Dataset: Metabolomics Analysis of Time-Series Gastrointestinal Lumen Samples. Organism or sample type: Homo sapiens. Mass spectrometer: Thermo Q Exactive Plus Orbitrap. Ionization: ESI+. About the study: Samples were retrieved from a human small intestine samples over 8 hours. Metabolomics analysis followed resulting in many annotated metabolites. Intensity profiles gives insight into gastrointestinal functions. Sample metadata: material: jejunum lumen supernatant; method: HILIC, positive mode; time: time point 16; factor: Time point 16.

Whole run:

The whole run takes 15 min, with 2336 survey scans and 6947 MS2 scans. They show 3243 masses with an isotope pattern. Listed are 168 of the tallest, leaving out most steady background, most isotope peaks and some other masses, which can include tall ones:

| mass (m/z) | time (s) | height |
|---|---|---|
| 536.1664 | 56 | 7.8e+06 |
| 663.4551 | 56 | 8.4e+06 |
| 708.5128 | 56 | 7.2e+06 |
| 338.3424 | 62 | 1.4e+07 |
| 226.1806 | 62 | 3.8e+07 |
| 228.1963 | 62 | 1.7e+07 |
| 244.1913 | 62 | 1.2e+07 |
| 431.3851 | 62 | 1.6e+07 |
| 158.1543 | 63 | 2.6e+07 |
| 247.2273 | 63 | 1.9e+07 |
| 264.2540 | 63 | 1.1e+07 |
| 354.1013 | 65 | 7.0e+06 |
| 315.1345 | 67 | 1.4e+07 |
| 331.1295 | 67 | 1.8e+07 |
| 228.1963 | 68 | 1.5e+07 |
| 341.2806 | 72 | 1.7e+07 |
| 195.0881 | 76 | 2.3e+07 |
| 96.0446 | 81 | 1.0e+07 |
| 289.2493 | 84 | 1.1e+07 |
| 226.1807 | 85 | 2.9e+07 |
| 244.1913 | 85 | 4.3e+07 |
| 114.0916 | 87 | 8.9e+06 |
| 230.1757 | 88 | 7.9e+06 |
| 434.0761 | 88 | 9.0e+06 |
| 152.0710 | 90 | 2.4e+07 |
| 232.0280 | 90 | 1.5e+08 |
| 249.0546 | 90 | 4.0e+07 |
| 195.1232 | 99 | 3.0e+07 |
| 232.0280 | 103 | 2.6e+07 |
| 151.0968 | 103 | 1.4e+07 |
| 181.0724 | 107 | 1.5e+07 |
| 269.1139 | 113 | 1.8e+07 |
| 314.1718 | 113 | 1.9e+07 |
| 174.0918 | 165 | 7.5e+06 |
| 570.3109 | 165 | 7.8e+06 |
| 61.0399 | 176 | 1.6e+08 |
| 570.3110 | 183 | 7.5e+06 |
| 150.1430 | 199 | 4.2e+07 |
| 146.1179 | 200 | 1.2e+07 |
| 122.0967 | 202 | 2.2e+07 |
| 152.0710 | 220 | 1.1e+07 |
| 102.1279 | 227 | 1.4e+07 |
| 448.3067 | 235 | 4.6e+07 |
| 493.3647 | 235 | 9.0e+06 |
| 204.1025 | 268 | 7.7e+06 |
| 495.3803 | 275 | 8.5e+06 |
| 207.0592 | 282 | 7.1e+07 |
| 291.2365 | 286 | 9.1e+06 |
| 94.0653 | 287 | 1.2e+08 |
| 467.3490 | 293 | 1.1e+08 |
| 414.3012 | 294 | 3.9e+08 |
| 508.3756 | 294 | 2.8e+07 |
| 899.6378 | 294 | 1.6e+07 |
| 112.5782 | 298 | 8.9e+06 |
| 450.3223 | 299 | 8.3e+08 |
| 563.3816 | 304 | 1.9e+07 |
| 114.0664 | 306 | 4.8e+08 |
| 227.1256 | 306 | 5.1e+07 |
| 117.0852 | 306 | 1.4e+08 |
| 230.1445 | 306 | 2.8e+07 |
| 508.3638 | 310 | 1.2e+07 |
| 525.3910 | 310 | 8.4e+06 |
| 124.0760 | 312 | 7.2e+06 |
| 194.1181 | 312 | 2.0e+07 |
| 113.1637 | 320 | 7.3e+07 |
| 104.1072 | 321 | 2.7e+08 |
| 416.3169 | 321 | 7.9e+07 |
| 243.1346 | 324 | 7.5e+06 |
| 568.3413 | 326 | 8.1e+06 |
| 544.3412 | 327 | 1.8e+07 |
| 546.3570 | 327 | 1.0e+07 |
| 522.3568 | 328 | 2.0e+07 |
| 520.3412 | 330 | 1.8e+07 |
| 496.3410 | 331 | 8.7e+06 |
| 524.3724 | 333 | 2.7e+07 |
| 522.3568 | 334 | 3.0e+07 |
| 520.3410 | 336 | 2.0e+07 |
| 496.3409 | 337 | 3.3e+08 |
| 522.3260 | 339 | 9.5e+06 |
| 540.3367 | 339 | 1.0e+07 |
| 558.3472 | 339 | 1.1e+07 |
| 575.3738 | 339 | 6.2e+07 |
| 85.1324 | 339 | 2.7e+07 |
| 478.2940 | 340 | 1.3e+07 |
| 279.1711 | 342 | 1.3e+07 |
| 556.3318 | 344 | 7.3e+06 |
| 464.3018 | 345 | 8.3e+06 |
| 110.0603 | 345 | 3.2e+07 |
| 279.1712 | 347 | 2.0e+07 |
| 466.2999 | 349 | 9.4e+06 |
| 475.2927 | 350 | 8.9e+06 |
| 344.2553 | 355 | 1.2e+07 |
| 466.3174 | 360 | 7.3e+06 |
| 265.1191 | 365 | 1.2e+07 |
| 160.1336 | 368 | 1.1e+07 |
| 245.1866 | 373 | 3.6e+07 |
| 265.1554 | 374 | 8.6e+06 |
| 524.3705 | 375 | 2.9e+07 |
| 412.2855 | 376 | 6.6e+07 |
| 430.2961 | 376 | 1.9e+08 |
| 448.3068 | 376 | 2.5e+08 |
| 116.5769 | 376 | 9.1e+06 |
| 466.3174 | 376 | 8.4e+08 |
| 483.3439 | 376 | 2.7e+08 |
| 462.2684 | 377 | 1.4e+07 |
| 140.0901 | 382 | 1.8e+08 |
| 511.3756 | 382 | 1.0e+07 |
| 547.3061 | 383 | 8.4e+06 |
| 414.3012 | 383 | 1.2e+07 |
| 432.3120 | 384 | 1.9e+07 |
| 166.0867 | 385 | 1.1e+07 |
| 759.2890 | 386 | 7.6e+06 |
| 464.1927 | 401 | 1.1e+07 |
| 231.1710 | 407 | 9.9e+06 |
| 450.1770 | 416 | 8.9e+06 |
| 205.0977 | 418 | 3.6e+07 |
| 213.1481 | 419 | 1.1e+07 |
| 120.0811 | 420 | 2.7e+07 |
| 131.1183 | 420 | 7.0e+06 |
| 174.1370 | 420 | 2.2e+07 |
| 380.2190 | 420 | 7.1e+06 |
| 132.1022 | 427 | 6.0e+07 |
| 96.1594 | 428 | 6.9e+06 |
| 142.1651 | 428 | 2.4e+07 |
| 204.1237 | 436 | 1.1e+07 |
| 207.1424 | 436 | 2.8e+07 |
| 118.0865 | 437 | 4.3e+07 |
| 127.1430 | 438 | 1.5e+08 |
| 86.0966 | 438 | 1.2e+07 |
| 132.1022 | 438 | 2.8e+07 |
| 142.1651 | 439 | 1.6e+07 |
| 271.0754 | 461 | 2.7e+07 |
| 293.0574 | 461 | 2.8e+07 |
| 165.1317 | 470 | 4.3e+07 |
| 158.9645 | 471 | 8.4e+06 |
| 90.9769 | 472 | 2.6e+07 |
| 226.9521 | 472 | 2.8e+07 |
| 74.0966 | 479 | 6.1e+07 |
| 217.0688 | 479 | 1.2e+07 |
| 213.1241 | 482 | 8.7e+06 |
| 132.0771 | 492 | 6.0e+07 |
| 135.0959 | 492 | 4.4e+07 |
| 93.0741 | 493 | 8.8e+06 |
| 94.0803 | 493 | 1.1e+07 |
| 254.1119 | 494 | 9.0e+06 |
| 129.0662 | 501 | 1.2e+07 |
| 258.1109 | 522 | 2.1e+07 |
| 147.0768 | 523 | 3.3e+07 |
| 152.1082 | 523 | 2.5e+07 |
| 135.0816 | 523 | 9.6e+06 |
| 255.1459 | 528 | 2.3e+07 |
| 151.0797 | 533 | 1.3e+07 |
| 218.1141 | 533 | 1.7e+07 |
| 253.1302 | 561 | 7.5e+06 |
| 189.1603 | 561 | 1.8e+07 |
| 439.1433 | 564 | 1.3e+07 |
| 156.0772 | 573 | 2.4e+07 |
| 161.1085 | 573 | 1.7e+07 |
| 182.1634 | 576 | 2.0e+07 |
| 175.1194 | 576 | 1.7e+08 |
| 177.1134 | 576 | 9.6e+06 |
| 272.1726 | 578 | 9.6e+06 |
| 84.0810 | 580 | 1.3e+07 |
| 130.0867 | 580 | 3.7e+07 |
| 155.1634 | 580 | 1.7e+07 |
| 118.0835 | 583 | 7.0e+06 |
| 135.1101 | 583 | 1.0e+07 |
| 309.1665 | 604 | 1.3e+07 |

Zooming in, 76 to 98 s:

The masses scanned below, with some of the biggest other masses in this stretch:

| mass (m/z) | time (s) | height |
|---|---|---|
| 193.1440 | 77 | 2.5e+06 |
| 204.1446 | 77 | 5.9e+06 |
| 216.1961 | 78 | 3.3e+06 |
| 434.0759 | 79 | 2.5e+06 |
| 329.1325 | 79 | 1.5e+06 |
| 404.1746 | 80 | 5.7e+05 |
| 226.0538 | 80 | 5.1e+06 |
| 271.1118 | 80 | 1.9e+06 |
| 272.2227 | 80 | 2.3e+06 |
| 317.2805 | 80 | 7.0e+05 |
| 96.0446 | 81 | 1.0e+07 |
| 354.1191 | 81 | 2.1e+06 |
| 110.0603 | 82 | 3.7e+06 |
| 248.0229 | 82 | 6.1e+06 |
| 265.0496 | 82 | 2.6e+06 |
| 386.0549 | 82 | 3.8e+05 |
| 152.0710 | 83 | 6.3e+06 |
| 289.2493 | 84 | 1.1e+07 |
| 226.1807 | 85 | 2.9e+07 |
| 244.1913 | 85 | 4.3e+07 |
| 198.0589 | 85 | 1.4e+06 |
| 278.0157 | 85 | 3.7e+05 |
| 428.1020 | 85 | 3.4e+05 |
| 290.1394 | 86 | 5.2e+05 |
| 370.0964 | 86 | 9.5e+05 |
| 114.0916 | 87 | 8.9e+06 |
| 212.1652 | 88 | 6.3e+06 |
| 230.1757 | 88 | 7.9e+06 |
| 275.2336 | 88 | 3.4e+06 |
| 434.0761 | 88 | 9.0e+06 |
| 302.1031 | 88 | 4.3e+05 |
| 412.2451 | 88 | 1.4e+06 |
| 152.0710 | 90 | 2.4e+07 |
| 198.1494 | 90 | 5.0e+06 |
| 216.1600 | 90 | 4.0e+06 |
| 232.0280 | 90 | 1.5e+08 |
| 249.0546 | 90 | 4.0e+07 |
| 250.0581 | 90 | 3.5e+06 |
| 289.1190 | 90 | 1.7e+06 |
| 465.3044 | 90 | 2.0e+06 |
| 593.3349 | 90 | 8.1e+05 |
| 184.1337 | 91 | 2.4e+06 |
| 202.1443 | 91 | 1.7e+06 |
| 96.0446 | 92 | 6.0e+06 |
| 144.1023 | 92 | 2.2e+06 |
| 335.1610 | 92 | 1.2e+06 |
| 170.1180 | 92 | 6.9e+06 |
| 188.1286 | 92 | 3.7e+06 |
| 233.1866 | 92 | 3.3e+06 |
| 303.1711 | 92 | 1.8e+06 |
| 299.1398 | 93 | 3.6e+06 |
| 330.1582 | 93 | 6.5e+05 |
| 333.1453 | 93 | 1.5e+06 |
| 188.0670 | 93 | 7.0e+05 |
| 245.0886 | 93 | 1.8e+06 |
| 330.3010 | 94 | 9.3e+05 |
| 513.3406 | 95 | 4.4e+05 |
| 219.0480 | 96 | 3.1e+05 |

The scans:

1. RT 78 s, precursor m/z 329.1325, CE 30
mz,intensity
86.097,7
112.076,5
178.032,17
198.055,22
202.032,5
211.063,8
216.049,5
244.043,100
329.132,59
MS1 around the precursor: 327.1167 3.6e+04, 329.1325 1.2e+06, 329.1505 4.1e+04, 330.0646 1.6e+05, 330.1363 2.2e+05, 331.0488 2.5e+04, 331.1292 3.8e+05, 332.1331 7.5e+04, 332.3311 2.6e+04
Ion C18H21N2O2S+, likely [M+H]+ of C18H20N2O2S; structure open. Estimated probability 0.82.
Peak assignments: 86.097: C5H12N+; 112.076: C6H10NO+; 178.032: C9H8NOS+; 198.055: C12H8NO2+; 202.032: C11H8NOS+; 216.049: C12H10NOS+; 244.043: C13H10NO2S+; 329.132: precursor

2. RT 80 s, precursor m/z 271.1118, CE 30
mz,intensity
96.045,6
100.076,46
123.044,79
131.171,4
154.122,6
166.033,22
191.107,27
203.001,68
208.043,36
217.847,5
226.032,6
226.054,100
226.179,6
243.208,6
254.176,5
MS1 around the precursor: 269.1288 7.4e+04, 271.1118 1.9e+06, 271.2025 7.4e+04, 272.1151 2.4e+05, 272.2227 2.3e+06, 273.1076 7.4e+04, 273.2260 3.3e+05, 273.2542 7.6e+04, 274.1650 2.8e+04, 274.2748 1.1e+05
Best ion formula, uncertain: C12H19N2O3S+. Estimated probability 0.60.
Peak assignments: 96.045: C5H6NO+; 100.076: C5H10NO+; 123.044: C7H7O2+; 154.122: C9H16NO+; 166.033: C8H8NOS+; 191.107: C12H15O2+; 208.043: C10H10NO2S+; 226.054: C10H12NO3S+

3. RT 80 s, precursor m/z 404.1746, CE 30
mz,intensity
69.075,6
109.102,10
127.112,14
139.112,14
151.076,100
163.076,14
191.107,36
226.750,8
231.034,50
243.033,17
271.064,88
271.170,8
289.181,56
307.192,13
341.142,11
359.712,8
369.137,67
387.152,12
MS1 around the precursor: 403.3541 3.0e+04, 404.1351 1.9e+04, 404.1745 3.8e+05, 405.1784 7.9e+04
Formula candidates: C21H27ClN3O3+ 0.18. Mass differences fit H2O + NH3 to 369.137. Small ions: 151.076 C9H11O2+, 139.112 C9H15O+, 127.112 C8H15O+, 109.102 C8H13+.

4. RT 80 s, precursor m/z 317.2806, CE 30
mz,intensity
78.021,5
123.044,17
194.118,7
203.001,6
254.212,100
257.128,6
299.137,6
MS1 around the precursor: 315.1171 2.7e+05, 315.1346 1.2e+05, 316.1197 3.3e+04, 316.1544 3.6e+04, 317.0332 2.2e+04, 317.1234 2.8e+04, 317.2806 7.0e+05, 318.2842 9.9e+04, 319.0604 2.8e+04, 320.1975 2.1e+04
Best ion formula, uncertain: C17H37N2O3+. A better scan would help confirm this. Estimated probability 0.83.
Peak assignments: 123.044: C7H7O2+; 254.212: C15H28NO2+

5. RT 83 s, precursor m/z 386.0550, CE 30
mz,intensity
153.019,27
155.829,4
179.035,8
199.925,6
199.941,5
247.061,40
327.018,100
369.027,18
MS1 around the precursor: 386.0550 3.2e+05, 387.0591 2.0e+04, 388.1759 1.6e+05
Formula candidates: C15H16NO9S+ 0.80. Under C15H16NO9S+: assigned ions: 327.018 C13H11O8S+, 247.061 C13H11O5+, 179.035 C9H7O4+, 153.019 C7H5O4+.

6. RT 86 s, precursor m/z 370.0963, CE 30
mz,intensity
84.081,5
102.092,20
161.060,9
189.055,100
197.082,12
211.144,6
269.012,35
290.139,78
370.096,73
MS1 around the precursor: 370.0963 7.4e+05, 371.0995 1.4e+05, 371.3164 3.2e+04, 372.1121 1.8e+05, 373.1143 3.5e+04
Formula candidates: C16H20NO7S+ 0.82. Under C16H20NO7S+: assigned ions: 290.139 C16H20NO4+, 269.012 C11H9O6S+, 197.082 C10H13O4+, 189.055 C11H9O3+, 161.060 C10H9O2+, 102.092 C5H12NO+, 84.081 C5H10N+. Mass differences fit SO3 to 290.139.

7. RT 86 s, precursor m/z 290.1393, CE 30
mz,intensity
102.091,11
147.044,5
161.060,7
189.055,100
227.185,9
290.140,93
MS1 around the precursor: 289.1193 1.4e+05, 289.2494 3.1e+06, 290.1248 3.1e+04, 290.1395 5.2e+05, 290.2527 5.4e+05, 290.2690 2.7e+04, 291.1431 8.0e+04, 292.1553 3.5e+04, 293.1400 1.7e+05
[M+H]+ of C16H19NO4; best candidate, uncertain: O=C(C=CC=Cc1ccc(O)c(O)c1)N1CCC(O)CC1. Estimated probability 0.70. The spectrum may be mixed.
Peak assignments: 102.091: C5H12NO+; 147.044: C9H7O2+; 161.060: C10H9O2+; 189.055: C11H9O3+; 290.140: precursor
Structure candidates for C16H19NO4 [M+H]+, most likely first: O=C(C=CC=Cc1ccc(O)c(O)c1)N1CCC(O)CC1, p=0.70; not listed, p=0.30

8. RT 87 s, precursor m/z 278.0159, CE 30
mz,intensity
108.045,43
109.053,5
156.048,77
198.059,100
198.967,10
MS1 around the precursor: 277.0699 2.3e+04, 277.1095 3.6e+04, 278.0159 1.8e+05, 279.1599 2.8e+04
[M+H]+ of C9H11NO5S2; best candidate, uncertain: 3-(methylthio)acetaminophen sulfate, CSc1cc(NC(C)=O)ccc1OS(=O)(=O)O. Estimated probability 0.58. Class: Organic sulfuric acids and derivatives.
Peak assignments: 108.045: C6H6NO+; 156.048: C7H10NOS+; 198.059: C9H12NO2S+
Structure candidates for C9H11NO5S2 [M+H]+, most likely first: 3-(methylthio)acetaminophen sulfate, CSc1cc(NC(C)=O)ccc1OS(=O)(=O)O, p=0.58; not listed, p=0.42

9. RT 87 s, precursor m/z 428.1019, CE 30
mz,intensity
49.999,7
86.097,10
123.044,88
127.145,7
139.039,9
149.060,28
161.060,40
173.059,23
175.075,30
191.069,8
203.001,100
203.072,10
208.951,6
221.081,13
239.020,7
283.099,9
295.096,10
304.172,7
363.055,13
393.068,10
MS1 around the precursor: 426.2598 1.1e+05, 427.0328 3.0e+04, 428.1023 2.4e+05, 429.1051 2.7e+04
Small ions: 139.039 C7H7O3+, 123.044 C7H7O2+, 86.097 C5H12N+.

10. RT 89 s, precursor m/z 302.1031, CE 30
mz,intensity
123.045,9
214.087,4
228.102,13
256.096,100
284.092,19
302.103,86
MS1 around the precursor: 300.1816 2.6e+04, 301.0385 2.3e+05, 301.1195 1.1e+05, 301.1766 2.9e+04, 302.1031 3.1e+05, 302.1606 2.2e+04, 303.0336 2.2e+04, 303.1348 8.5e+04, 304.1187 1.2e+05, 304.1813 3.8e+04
Ion C16H16NO5+, likely [M+H]+ of C16H15NO5; structure open.

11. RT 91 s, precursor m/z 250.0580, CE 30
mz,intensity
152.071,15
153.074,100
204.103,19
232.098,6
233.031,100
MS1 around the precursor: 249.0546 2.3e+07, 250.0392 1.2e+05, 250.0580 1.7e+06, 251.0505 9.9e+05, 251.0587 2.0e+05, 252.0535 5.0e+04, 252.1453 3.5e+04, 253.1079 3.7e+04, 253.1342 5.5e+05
Composition C8H13N2O5S+; not identified further. What was isolated is the M+1 isotope of that ion.

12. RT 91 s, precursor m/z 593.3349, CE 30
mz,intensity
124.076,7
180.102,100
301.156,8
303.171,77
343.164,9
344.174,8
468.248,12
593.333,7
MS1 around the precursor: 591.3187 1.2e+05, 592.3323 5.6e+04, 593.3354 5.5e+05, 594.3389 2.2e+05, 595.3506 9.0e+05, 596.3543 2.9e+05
[M+H]+ of C33H44N4O6; best candidate, uncertain: Urobilinogen, CCC1=C(C)C(Cc2[nH]c(Cc3[nH]c(CC4NC(=O)C(C)=C4CC)c(C)c3CCC(=O)O)c(CCC(=O)O)c2C)NC1=O. Estimated probability 0.70. Class: Tetrapyrroles and derivatives.
Peak assignments: 124.076: C7H10NO+; 180.102: C10H14NO2+; 303.171: C17H23N2O3+; 593.333: precursor
Structure candidates for C33H44N4O6 [M+H]+, most likely first: Urobilinogen, CCC1=C(C)C(Cc2[nH]c(Cc3[nH]c(CC4NC(=O)C(C)=C4CC)c(C)c3CCC(=O)O)c(CCC(=O)O)c2C)NC1=O, p=0.70; CCC1=C(C)C(Cc2[nH]c(Cc3[nH]c(CC4NC(=O)C(CC)=C4C)c(C)c3CCC(=O)O)c(CCC(=O)O)c2C)NC1=O, p=0.06; not listed, p=0.24

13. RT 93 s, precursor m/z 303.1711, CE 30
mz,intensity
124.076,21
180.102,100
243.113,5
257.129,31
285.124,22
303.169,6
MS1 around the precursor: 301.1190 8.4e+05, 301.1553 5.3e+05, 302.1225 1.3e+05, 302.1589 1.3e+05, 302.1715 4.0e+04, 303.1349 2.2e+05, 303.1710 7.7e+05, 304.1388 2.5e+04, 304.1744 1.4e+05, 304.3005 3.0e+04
Best ion formula, uncertain: C17H23N2O3+. Estimated probability 0.75.
Peak assignments: 124.076: C7H10NO+; 180.102: C10H14NO2+; 243.113: C14H15N2O2+; 257.129: C15H17N2O2+; 303.169: precursor

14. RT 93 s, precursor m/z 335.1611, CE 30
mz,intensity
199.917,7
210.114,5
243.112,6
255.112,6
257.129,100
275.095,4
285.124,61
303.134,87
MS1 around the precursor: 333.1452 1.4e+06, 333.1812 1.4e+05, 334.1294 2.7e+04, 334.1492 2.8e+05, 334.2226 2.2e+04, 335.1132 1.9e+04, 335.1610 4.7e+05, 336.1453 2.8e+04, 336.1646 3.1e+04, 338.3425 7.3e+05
Ion C17H23N2O5+, likely [M+H]+ of C17H22N2O5; structure open. Estimated probability 0.96.
Peak assignments: 257.129: C15H17N2O2+; 285.124: C16H17N2O3+; 303.134: C16H19N2O4+

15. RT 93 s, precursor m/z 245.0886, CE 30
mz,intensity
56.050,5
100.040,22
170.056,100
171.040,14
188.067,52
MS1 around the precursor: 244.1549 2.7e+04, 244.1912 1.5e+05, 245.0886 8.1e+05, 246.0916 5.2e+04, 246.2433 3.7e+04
Ion C8H13N4O5+, likely [M+H]+ of C8H12N4O5; structure open. Estimated probability 0.95. Class: Carboxylic acids and derivatives.
Peak assignments: 56.050: C3H6N+; 100.040: C4H6NO2+; 170.056: C6H8N3O3+; 171.040: C6H7N2O4+; 188.067: C6H10N3O4+

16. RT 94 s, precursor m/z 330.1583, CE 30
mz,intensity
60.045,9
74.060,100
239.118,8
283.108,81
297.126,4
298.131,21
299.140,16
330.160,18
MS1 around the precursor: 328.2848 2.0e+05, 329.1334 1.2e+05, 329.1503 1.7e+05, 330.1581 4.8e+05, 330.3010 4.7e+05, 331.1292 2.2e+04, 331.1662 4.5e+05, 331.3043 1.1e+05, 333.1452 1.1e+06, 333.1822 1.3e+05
Formula candidates: C14H25N3O4P+ 0.10. Mass differences fit CH4O to 298.131. Small ions: 74.060 C3H8NO+, 60.045 C2H6NO+.

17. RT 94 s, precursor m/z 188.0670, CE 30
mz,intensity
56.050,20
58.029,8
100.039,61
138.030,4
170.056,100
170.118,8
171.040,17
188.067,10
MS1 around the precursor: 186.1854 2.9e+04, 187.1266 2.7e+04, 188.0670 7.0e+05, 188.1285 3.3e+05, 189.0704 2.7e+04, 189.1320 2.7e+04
Comes out with scan 15, which has this ion among its fragments, so it may be a piece broken off in the ion source. From this scan alone: Composition C6H10N3O4+; not identified further. Estimated probability 0.99.
Peak assignments: 56.050: C3H6N+; 58.029: C2H4NO+; 100.039: C4H6NO2+; 138.030: C5H4N3O2+; 170.056: C6H8N3O3+; 171.040: C6H7N2O4+; 188.067: precursor

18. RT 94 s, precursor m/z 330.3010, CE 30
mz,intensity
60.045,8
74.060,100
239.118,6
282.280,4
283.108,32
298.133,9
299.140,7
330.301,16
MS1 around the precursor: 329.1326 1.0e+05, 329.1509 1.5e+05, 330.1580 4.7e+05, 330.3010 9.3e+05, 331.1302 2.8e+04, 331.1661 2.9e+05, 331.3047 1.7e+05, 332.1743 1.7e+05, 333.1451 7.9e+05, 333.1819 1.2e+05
Composition C19H40NO3+; not identified further. Estimated probability 0.91.
Peak assignments: 60.045: C2H6NO+; 74.060: C3H8NO+; 282.280: C18H36NO+; 330.301: precursor

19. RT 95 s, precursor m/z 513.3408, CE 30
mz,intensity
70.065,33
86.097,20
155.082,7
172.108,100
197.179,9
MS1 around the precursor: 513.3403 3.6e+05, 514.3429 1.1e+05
Formula candidates: C24H45N6O6+ 0.31. Small ions: 172.108 C7H14N3O2+, 155.082 C7H11N2O2+, 86.097 C5H12N+, 70.065 C4H8N+.

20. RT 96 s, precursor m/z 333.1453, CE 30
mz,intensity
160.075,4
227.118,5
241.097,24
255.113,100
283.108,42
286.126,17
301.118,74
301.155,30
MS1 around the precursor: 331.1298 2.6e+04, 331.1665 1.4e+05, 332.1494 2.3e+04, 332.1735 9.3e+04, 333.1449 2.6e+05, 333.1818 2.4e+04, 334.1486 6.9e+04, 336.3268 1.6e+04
Ion C17H21N2O5+, likely [M+H]+ of C17H20N2O5; structure open. Estimated probability 0.95.
Peak assignments: 160.075: C10H10NO+; 227.118: C14H15N2O+; 241.097: C14H13N2O2+; 255.113: C15H15N2O2+; 283.108: C16H15N2O3+; 301.118: C16H17N2O4+

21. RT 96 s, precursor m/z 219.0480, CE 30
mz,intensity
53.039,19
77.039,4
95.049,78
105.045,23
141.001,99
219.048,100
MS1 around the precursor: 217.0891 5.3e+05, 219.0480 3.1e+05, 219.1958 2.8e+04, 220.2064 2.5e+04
Ion C12H11O2S+, likely [M+H]+ of C12H10O2S; structure open. Estimated probability 1.00. Class: Benzene and substituted derivatives.
Peak assignments: 53.039: C4H5+; 77.039: C6H5+; 95.049: C6H7O+; 141.001: C6H5O2S+; 219.048: precursor
Structure candidates for C12H10O2S [M+H]+, most likely first: Diphenylsulfone, O=S(=O)(c1ccccc1)c1ccccc1, p=0.45; not listed, p=0.55

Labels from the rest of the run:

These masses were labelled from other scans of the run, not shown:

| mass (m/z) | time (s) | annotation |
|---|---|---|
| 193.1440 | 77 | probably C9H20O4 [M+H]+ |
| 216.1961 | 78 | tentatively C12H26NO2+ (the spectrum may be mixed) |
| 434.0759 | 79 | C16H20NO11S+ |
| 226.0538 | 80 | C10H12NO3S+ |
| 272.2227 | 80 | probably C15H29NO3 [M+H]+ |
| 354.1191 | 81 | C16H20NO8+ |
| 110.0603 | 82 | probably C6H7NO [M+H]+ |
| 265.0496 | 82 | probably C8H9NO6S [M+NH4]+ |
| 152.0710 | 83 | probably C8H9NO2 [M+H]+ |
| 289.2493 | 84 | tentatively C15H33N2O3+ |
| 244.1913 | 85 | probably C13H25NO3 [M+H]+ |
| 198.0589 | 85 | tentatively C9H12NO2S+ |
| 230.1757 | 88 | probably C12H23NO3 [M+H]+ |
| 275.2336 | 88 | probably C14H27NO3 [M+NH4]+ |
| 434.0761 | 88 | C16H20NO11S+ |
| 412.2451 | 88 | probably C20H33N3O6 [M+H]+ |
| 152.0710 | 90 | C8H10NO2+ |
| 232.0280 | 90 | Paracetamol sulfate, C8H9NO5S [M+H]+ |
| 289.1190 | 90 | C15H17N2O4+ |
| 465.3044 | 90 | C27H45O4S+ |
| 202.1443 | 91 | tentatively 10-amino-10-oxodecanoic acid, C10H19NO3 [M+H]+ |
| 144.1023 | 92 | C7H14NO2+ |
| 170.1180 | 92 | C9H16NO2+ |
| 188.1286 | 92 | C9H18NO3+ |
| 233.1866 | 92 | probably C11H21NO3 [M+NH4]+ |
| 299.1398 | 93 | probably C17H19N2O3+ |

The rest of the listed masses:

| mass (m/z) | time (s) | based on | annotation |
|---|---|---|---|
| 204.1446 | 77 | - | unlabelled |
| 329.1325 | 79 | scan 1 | probably C18H20N2O2S [M+H]+ |
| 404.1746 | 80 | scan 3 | unlabelled |
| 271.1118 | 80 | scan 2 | tentatively C12H19N2O3S+ |
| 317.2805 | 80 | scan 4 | tentatively C17H37N2O3+ |
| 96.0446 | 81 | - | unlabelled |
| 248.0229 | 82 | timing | probably [M+H]+ of the molecule that gives 265.0496 (C8H9NO6S) |
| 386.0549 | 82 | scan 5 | unlabelled |
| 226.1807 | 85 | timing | probably [M+H-H2O]+ of the molecule that gives 244.1913 (C13H25NO3) |
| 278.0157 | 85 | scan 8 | tentatively 3-(methylthio)acetaminophen sulfate, C9H11NO5S2 [M+H]+ |
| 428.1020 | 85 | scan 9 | unlabelled |
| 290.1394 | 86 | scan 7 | tentatively O=C(C=CC=Cc1ccc(O)c(O)c1)N1CCC(O)CC1, C16H19NO4 [M+H]+ (the spectrum may be mixed) |
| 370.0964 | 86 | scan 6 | unlabelled |
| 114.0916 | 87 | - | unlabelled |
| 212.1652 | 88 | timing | probably [M+H-H2O]+ of the molecule that gives 230.1757 (C12H23NO3) |
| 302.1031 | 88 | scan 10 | probably C16H15NO5 [M+H]+ |
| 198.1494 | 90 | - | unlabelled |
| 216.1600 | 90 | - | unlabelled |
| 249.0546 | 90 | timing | probably [M+NH4]+ of the molecule that gives 232.0280 (Paracetamol sulfate) |
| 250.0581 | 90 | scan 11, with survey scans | probably an isotope peak of 249.0546 |
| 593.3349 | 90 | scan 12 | tentatively Urobilinogen, C33H44N4O6 [M+H]+ |
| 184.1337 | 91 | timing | probably [M+H-H2O]+ of the molecule that gives 202.1443 (tentatively 10-amino-10-oxodecanoic acid) |
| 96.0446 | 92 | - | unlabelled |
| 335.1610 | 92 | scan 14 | probably C17H22N2O5 [M+H]+ |
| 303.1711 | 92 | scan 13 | tentatively C17H23N2O3+ |
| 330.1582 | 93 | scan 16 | unlabelled |
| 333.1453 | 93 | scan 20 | probably C17H20N2O5 [M+H]+ |
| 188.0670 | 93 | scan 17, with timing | C6H10N3O4+, probably an in-source fragment of the molecule that gives 245.0886 (C8H12N4O5) |
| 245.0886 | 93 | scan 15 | probably C8H12N4O5 [M+H]+ |
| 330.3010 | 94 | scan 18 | C19H40NO3+ |
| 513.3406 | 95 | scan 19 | unlabelled |
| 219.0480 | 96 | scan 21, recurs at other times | probably C12H10O2S [M+H]+ (perhaps background, or a peak's tail) |

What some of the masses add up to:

- At 82 s, 2 masses probably come from one molecule, C8H9NO6S: 265.0496 [M+NH4]+ and 248.0229 [M+H]+.
- At 85 s, 2 masses probably come from one molecule, C13H25NO3: 244.1913 [M+H]+ and 226.1807 [M+H-H2O]+.
- At 88 s, 2 masses probably come from one molecule, C12H23NO3: 230.1757 [M+H]+ and 212.1652 [M+H-H2O]+.
- At 90 s, 2 masses probably come from one molecule, Paracetamol sulfate (C8H9NO5S): 232.0280 [M+H]+ and 249.0546 [M+NH4]+.
- At 91 s, 2 masses probably come from one molecule, tentatively 10-amino-10-oxodecanoic acid (C10H19NO3): 202.1443 [M+H]+ and 184.1337 [M+H-H2O]+.
- At 93 s, 2 masses probably come from one molecule, C8H12N4O5: 245.0886 [M+H]+ and 188.0670 fragment.